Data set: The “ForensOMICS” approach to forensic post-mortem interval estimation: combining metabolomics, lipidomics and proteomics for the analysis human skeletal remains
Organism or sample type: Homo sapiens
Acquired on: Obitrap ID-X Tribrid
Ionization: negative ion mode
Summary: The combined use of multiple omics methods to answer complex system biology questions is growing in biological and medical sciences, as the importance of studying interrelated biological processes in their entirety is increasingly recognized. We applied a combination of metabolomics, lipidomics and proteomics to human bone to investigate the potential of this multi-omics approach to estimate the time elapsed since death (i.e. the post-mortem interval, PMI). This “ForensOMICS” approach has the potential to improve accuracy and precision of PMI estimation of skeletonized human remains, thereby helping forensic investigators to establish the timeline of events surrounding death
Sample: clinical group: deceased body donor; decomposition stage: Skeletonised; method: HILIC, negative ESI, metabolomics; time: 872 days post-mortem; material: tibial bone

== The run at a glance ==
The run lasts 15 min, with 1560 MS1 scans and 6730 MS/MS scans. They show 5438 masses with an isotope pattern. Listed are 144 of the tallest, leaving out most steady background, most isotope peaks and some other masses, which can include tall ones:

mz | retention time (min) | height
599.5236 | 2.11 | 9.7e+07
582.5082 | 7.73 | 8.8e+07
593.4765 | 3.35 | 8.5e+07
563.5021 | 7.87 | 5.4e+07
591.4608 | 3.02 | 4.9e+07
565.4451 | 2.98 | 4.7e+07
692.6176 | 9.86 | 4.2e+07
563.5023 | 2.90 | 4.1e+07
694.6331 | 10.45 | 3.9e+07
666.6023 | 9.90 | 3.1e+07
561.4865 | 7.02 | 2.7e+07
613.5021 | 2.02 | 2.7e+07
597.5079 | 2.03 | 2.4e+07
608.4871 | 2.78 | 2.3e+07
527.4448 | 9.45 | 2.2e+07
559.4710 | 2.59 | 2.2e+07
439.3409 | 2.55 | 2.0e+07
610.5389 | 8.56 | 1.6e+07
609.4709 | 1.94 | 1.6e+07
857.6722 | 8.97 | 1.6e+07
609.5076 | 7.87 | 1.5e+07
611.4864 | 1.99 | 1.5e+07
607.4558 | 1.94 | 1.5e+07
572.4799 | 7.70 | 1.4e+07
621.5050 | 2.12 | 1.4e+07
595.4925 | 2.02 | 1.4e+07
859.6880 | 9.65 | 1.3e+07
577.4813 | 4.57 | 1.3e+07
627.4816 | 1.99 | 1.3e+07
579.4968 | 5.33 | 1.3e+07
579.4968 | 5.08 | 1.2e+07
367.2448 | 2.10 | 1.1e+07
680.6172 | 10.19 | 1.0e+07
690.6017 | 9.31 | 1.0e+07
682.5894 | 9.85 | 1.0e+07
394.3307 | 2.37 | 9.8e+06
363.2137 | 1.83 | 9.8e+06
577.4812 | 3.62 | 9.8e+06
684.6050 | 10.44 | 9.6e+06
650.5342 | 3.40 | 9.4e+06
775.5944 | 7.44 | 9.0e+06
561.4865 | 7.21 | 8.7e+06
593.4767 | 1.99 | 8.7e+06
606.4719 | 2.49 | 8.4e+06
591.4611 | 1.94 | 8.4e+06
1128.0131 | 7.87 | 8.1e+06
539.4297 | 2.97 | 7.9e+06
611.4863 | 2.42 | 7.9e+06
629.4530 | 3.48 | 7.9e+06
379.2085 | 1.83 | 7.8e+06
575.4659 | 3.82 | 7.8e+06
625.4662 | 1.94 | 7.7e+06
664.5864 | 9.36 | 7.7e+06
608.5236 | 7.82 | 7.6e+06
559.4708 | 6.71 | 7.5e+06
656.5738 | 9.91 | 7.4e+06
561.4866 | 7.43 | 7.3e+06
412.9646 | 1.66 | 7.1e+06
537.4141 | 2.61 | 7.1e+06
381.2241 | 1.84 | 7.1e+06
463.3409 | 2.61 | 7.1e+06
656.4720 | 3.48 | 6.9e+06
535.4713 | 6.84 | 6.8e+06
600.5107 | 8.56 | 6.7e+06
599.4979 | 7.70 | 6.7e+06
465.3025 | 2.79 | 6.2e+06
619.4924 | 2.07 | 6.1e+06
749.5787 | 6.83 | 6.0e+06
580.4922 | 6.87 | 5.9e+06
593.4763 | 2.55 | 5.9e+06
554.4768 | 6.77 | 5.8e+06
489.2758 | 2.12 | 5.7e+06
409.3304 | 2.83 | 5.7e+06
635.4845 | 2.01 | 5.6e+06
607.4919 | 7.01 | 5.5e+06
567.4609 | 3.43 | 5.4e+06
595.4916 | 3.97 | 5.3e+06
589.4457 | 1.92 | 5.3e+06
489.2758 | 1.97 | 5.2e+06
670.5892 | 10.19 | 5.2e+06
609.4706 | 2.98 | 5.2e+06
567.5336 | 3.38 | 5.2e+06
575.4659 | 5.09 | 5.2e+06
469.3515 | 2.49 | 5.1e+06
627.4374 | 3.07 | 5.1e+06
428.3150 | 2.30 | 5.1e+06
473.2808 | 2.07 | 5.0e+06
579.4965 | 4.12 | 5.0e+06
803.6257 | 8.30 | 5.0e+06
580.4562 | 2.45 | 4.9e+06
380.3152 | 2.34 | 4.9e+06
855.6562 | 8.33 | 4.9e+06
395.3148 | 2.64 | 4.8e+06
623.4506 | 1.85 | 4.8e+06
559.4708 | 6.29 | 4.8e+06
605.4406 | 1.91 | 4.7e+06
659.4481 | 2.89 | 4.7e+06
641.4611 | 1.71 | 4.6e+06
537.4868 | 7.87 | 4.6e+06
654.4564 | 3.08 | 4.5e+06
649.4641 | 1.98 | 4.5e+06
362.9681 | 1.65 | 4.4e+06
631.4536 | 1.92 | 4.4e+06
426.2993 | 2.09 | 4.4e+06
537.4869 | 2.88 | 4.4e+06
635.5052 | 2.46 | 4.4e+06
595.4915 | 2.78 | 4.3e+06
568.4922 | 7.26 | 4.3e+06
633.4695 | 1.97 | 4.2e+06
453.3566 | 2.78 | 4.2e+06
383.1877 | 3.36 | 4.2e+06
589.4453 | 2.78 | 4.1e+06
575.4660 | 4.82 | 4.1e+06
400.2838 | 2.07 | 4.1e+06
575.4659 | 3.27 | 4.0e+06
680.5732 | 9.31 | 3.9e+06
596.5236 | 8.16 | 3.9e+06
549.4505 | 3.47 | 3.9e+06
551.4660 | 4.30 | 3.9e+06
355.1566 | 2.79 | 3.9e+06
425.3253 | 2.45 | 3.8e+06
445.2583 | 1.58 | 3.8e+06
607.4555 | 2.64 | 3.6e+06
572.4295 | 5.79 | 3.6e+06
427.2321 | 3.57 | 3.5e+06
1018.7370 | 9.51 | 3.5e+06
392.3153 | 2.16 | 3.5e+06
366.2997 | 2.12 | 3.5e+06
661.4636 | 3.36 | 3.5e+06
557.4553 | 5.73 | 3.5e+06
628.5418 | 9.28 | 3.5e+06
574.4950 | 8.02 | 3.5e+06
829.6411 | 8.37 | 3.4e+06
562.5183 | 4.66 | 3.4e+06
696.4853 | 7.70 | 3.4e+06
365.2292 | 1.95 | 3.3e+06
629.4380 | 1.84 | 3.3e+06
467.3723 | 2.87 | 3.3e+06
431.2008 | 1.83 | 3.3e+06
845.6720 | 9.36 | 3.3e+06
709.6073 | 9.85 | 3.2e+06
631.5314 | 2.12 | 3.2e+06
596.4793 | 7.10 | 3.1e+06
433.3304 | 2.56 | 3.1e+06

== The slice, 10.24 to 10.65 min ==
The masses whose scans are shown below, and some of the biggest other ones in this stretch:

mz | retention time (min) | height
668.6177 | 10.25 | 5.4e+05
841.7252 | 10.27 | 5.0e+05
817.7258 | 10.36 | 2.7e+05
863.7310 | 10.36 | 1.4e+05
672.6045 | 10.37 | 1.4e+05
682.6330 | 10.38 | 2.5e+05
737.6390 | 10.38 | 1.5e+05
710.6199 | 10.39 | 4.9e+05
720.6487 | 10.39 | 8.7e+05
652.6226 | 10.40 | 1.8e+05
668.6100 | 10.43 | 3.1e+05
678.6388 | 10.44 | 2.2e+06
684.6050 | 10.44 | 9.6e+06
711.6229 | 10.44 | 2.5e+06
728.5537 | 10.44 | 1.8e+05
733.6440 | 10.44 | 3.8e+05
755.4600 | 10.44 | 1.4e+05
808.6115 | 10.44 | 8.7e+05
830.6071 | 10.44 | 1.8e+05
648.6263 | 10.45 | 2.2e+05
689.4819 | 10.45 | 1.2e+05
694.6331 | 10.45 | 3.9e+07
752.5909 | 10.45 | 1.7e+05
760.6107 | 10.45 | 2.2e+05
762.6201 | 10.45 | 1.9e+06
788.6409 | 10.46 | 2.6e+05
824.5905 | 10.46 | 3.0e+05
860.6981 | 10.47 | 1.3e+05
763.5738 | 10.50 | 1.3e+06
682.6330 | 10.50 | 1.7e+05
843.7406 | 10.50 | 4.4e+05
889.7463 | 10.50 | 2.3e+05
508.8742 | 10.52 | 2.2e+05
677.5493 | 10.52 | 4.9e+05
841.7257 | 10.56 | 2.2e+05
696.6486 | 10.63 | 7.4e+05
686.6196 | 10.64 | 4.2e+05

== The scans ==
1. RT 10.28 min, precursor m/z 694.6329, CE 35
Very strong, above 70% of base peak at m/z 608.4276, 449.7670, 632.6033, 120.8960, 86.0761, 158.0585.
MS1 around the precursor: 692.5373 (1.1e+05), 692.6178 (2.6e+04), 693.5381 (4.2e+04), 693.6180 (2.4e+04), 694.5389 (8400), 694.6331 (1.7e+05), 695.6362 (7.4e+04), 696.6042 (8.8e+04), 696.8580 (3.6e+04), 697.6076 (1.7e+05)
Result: Ion formula C43H84NO5-; adduct and structure open. A better scan would help confirm this. Much of the strong signal is not assigned to this ion.

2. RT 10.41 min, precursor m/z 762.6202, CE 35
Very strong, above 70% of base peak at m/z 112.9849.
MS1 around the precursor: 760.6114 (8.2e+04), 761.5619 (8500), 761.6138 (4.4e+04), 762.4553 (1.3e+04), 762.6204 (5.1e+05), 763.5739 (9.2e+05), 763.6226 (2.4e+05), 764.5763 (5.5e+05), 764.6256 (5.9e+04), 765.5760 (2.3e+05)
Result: Elutes with scan 1, and the two masses fit one molecule, C42H83NO3, as [M+HCOO]- there and [M+HCOO+HCOONa]- here. That would make the ion C44H85NNaO7-.
Annotated peaks: 112.9849 = C2H2NaO4-

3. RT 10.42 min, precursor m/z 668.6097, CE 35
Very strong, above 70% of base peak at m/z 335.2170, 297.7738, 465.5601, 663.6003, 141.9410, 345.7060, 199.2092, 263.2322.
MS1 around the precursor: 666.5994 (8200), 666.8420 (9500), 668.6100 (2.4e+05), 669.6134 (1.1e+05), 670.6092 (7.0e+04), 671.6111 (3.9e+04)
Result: Reads as inorganic or metal-containing ion. (p = 0.65)

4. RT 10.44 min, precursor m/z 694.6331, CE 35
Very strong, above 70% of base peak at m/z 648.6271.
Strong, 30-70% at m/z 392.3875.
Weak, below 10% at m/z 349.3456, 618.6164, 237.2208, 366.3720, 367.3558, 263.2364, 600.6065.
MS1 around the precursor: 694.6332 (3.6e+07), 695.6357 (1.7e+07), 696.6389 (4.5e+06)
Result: Ion formula C43H84NO5-; adduct and structure open. (p = 1.00).
Annotated peaks: 648.6271 = C42H82NO3- (CH2O2 lost); 618.6164 = C41H80NO2- (C2H4O3 lost); 600.6065 = C41H78NO- (C2H6O4 lost); 392.3875 = C26H50NO-; 367.3558 = C24H47O2-; 366.3720 = C24H48NO-; 349.3456 = C24H45O-; 263.2364 = C18H31O-; 237.2208 = C16H29O-

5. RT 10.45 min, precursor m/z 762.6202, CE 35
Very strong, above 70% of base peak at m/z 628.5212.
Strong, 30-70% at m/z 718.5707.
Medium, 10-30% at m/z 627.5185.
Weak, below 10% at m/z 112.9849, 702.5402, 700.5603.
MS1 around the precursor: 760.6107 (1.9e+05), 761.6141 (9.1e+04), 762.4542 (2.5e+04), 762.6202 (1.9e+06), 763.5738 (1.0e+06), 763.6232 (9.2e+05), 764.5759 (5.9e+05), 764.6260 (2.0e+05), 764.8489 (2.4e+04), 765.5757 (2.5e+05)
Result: Appears at about the same time as scan 1, and the two masses fit one molecule, C42H83NO3, as [M+HCOO]- there and [M+HCOO+HCOONa]- here. The ion is then C44H85NNaO7-.
Annotated peaks: 628.5212 = C38H71NNaO4-; 112.9849 = C2H2NaO4-

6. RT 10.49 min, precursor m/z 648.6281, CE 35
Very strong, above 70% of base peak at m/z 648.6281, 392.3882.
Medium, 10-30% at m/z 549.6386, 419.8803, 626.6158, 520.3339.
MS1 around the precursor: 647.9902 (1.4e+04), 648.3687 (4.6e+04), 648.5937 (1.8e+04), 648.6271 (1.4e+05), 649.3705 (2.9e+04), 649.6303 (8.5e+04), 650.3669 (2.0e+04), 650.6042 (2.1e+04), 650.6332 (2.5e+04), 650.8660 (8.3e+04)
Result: This mass peaks at the same time as that of scan 1, and the two masses fit one molecule, C42H83NO3, as [M+HCOO]- there and [M-H]- here. Probably Cer 42:1;O2, C42H83NO3, as [M-H]-. (p = 0.72).
Annotated peaks: 648.6281 = C42H82NO3- (precursor); 392.3882 = C26H50NO-

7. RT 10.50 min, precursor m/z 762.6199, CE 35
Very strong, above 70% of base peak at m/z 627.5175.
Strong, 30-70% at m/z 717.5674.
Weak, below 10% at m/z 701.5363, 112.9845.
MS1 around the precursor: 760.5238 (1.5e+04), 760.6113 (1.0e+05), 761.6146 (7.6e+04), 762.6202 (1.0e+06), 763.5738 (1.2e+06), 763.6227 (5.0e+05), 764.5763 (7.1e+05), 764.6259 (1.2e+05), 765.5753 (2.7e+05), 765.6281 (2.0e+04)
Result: Comes out with scan 6, and together they fit one molecule, C42H83NO3, as [M-H]- there and [M+CF3COO]- here. From this scan alone: Ion formula C44H85NNaO7-; adduct and structure open. This ion alone may not settle the call. (p = 0.97).
Annotated peaks: 717.5674 = C42H78NaO7- (C2H7N lost); 112.9845 = C2H2NaO4-

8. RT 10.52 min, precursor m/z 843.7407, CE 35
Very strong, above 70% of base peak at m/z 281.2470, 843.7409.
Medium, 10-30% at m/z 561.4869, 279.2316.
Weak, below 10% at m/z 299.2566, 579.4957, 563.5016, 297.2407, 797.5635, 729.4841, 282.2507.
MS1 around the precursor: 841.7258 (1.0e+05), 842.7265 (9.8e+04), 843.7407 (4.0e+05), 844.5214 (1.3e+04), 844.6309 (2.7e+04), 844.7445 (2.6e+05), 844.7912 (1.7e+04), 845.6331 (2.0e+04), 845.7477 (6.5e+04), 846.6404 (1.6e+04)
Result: Ion formula probably C54H99O6-. (p = 0.76).
Annotated peaks: 843.7409 = C54H99O6- (precursor); 579.4957 = C36H67O5-; 563.5016 = C36H67O4-; 561.4869 = C36H65O4-; 299.2566 = C18H35O3-; 297.2407 = C18H33O3-; 281.2470 = C18H33O2-; 279.2316 = C18H31O2-

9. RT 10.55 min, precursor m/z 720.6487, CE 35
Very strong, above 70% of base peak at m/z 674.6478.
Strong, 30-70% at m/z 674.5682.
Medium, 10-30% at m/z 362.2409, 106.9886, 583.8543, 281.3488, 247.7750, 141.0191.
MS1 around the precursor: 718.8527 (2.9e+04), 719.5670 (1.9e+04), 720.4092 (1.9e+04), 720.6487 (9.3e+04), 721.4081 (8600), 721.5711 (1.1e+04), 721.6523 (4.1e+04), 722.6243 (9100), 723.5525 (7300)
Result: Probably Cer 44:2;O2, C44H85NO3, as [M+HCOO]-. Much of the strong signal is not assigned to this ion.

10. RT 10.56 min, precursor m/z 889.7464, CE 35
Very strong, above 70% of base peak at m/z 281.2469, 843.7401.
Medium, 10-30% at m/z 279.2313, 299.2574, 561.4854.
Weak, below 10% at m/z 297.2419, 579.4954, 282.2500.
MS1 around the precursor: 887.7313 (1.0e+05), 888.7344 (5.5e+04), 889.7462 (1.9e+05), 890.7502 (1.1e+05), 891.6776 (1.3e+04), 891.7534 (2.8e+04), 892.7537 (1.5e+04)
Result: Ion formula probably C55H101O8-. (p = 0.63).
Annotated peaks: 843.7401 = C54H99O6- (CH2O2 lost); 579.4954 = C36H67O5-; 561.4854 = C36H65O4-; 299.2574 = C18H35O3-; 297.2419 = C18H33O3-; 281.2469 = C18H33O2-; 279.2313 = C18H31O2-

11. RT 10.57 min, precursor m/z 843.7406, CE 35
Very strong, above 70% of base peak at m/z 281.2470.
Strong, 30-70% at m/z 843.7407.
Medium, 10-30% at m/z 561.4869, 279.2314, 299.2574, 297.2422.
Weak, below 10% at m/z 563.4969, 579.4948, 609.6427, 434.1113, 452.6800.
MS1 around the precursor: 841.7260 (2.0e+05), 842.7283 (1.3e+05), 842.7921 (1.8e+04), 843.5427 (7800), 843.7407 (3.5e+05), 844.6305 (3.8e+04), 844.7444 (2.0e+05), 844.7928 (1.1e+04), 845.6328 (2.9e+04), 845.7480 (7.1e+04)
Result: Elutes with scan 10, whose fragments include this mass, so it may be a piece formed before the scan. From this scan alone: Likely formula C54H100O6 ([M-H]-, ion C54H99O6-). (p = 0.74).
Annotated peaks: 843.7407 = C54H99O6- (precursor); 579.4948 = C36H67O5-; 563.4969 = C36H67O4-; 561.4869 = C36H65O4-; 299.2574 = C18H35O3-; 297.2422 = C18H33O3-; 281.2470 = C18H33O2-; 279.2314 = C18H31O2-
Ranked candidates for C54H100O6 [M-H]-: CCCCCCCCC=CCCCCCCCC(=O)OC(CC=CCCCCCCCC(=O)OC(CCCCCC)CCCCCCCCCCC(=O)O)CCCCCC: 0.50; 9,10-bis[[(Z)-octadec-9-enoyl]oxy]octadecanoic acid, CCCCCCCCC=CCCCCCCCC(=O)OC(CCCCCCCC)C(CCCCCCCC(=O)O)OC(=O)CCCCCCCC=CCCCCCCCC: 0.06; not listed: 0.44

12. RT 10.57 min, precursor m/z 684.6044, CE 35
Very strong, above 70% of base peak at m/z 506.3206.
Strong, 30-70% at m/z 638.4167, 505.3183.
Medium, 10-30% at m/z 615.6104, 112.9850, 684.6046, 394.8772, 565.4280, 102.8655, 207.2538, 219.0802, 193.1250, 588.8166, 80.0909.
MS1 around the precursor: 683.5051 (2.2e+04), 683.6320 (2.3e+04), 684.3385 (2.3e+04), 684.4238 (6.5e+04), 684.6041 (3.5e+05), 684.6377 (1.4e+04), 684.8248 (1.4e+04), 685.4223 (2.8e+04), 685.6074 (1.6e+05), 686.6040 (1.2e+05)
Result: Comes out with scan 6, and together they fit one molecule, C42H83NO3, as [M-H]- there and [M+Cl]- here. The ion is then C42H83ClNO3-.

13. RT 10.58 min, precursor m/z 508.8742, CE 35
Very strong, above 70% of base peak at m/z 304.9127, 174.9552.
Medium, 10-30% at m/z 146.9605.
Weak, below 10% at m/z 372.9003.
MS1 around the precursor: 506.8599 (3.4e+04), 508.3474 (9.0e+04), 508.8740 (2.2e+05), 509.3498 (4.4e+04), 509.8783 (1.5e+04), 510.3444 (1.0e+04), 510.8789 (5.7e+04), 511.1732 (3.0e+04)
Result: Reads as inorganic or metal-containing ion. (p = 0.80)

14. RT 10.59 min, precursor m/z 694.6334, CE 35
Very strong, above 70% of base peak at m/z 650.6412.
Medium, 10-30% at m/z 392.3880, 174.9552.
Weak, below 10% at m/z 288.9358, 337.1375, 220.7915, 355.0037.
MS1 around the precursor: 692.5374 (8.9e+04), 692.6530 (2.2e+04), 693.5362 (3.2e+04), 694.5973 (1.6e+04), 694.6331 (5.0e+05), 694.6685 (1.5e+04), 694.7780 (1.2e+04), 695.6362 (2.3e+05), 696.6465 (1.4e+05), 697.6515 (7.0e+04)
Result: Comes out with scan 6, and the two masses fit one molecule, C42H83NO3, as [M-H]- there and [M+HCOO]- here. That would make the ion C43H84NO5-.
Annotated peaks: 650.6412 = C42H84NO3- (CO2 lost); 392.3880 = C26H50NO-

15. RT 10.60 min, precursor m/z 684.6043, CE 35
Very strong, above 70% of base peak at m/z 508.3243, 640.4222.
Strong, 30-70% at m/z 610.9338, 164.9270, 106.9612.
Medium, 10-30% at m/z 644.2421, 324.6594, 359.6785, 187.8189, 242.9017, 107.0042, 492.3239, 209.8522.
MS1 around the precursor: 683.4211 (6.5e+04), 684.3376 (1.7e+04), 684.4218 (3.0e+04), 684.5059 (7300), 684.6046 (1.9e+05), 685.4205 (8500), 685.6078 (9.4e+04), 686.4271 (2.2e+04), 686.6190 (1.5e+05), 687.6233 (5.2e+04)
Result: Elutes with scan 6, and the two masses fit one molecule, C42H83NO3, as [M-H]- there and [M+Cl]- here. The ion is then C42H83ClNO3-.

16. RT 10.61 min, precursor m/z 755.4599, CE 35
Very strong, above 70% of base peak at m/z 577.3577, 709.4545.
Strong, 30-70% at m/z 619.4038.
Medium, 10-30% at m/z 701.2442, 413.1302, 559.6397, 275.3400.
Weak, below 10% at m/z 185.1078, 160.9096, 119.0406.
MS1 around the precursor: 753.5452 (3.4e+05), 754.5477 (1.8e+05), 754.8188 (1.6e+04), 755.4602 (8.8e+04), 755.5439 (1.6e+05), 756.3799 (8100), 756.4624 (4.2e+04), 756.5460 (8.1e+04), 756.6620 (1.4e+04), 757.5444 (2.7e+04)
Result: Precursor loses CH2O2 to 709.4545. Tentative formulas, best first: C46H63N2O7-, score 0.16. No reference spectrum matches. The spectrum may be mixed.

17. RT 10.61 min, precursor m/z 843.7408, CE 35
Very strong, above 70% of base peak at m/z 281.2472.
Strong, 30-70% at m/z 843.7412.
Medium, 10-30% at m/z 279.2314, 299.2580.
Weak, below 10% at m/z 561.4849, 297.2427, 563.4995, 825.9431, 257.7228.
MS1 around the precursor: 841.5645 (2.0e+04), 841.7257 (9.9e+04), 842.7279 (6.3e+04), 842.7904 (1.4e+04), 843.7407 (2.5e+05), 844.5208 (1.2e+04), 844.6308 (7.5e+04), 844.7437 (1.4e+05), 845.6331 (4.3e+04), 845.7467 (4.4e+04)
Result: Appears at about the same time as scan 10, whose fragments include this mass, so it may be a piece formed before the scan. Without that clue: Likely formula C54H100O6 ([M-H]-, ion C54H99O6-). (p = 0.74).
Annotated peaks: 843.7412 = C54H99O6- (precursor); 563.4995 = C36H67O4-; 561.4849 = C36H65O4-; 299.2580 = C18H35O3-; 297.2427 = C18H33O3-; 281.2472 = C18H33O2-; 279.2314 = C18H31O2-
Ranked candidates for C54H100O6 [M-H]-: CCCCCCCCC=CCCCCCCCC(=O)OC(CC=CCCCCCCCC(=O)OC(CCCCCC)CCCCCCCCCCC(=O)O)CCCCCC: 0.50; 9,10-bis[[(Z)-octadec-9-enoyl]oxy]octadecanoic acid, CCCCCCCCC=CCCCCCCCC(=O)OC(CCCCCCCC)C(CCCCCCCC(=O)O)OC(=O)CCCCCCCC=CCCCCCCCC: 0.06; not listed: 0.44

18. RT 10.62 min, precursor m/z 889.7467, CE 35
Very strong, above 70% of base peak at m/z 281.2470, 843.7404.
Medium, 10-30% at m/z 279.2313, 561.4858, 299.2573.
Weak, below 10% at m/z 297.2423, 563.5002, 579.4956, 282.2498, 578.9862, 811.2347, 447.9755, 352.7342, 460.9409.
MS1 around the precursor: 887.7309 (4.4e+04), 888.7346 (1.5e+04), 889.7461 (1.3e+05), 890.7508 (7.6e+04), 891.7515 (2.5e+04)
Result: Elutes with scan 11, and the two masses fit one molecule, C54H100O6, as [M-H]- there and [M+HCOO]- here. So this ion is probably C55H101O8-.
Annotated peaks: 843.7404 = C54H99O6- (CH2O2 lost); 579.4956 = C36H67O5-; 563.5002 = C36H67O4-; 561.4858 = C36H65O4-; 299.2573 = C18H35O3-; 297.2423 = C18H33O3-; 281.2470 = C18H33O2-; 279.2313 = C18H31O2-

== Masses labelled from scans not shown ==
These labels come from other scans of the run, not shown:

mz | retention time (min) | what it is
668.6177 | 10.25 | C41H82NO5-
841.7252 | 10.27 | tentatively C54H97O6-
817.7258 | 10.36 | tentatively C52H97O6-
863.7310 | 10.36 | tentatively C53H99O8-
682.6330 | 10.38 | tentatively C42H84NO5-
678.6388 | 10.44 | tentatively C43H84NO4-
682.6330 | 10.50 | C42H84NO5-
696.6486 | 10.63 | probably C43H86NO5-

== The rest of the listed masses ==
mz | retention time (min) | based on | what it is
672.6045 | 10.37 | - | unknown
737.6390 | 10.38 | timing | probably [M+NO3]- of the molecule that gives 720.6487 (likely Cer 44:2;O2)
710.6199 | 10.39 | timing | probably [M+Cl]- of the molecule that gives 720.6487 (likely Cer 44:2;O2)
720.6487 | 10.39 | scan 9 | likely Cer 44:2;O2, C44H85NO3 [M+HCOO]- (the spectrum may be mixed)
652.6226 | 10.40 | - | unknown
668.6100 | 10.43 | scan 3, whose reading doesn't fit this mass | unknown
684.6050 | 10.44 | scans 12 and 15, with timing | probably [M+Cl]- of the molecule that gives 648.6263 (likely Cer 42:1;O2)
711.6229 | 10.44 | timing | probably [M+NO3]- of the molecule that gives 648.6263 (likely Cer 42:1;O2)
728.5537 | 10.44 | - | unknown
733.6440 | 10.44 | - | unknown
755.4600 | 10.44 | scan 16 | unknown
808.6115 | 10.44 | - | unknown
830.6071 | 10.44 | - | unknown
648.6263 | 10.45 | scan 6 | likely Cer 42:1;O2, C42H83NO3 [M-H]-
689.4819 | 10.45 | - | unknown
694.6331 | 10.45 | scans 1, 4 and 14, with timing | probably [M+HCOO]- of the molecule that gives 648.6263 (likely Cer 42:1;O2)
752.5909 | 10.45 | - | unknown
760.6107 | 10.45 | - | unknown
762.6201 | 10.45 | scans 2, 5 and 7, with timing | probably C44H85NNaO7-, though it may just be [M+CF3COO]- of the molecule that gives 648.6263 (likely Cer 42:1;O2)
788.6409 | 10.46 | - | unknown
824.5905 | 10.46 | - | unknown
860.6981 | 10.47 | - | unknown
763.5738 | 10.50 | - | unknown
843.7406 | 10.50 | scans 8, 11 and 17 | probably C54H100O6 [M-H]-
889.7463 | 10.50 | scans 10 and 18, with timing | probably [M+HCOO]- of the molecule that gives 843.7406 (C54H100O6)
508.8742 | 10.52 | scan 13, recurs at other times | probably an inorganic or metal-containing ion (perhaps background, or a peak's tail)
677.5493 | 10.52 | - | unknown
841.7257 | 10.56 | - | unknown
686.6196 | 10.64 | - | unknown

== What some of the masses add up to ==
- At 10.39 min, 3 masses probably come from one molecule, likely Cer 44:2;O2 (C44H85NO3): 720.6487 [M+HCOO]-, 710.6199 [M+Cl]- and 737.6390 [M+NO3]-.
- At 10.45 min, 4 masses probably come from one molecule, likely Cer 42:1;O2 (C42H83NO3): 648.6263 [M-H]-, 694.6331 [M+HCOO]-, 684.6050 [M+Cl]- and 711.6229 [M+NO3]-.
- At 10.50 min, 2 masses probably come from one molecule, C54H100O6: 843.7406 [M-H]- and 889.7463 [M+HCOO]-.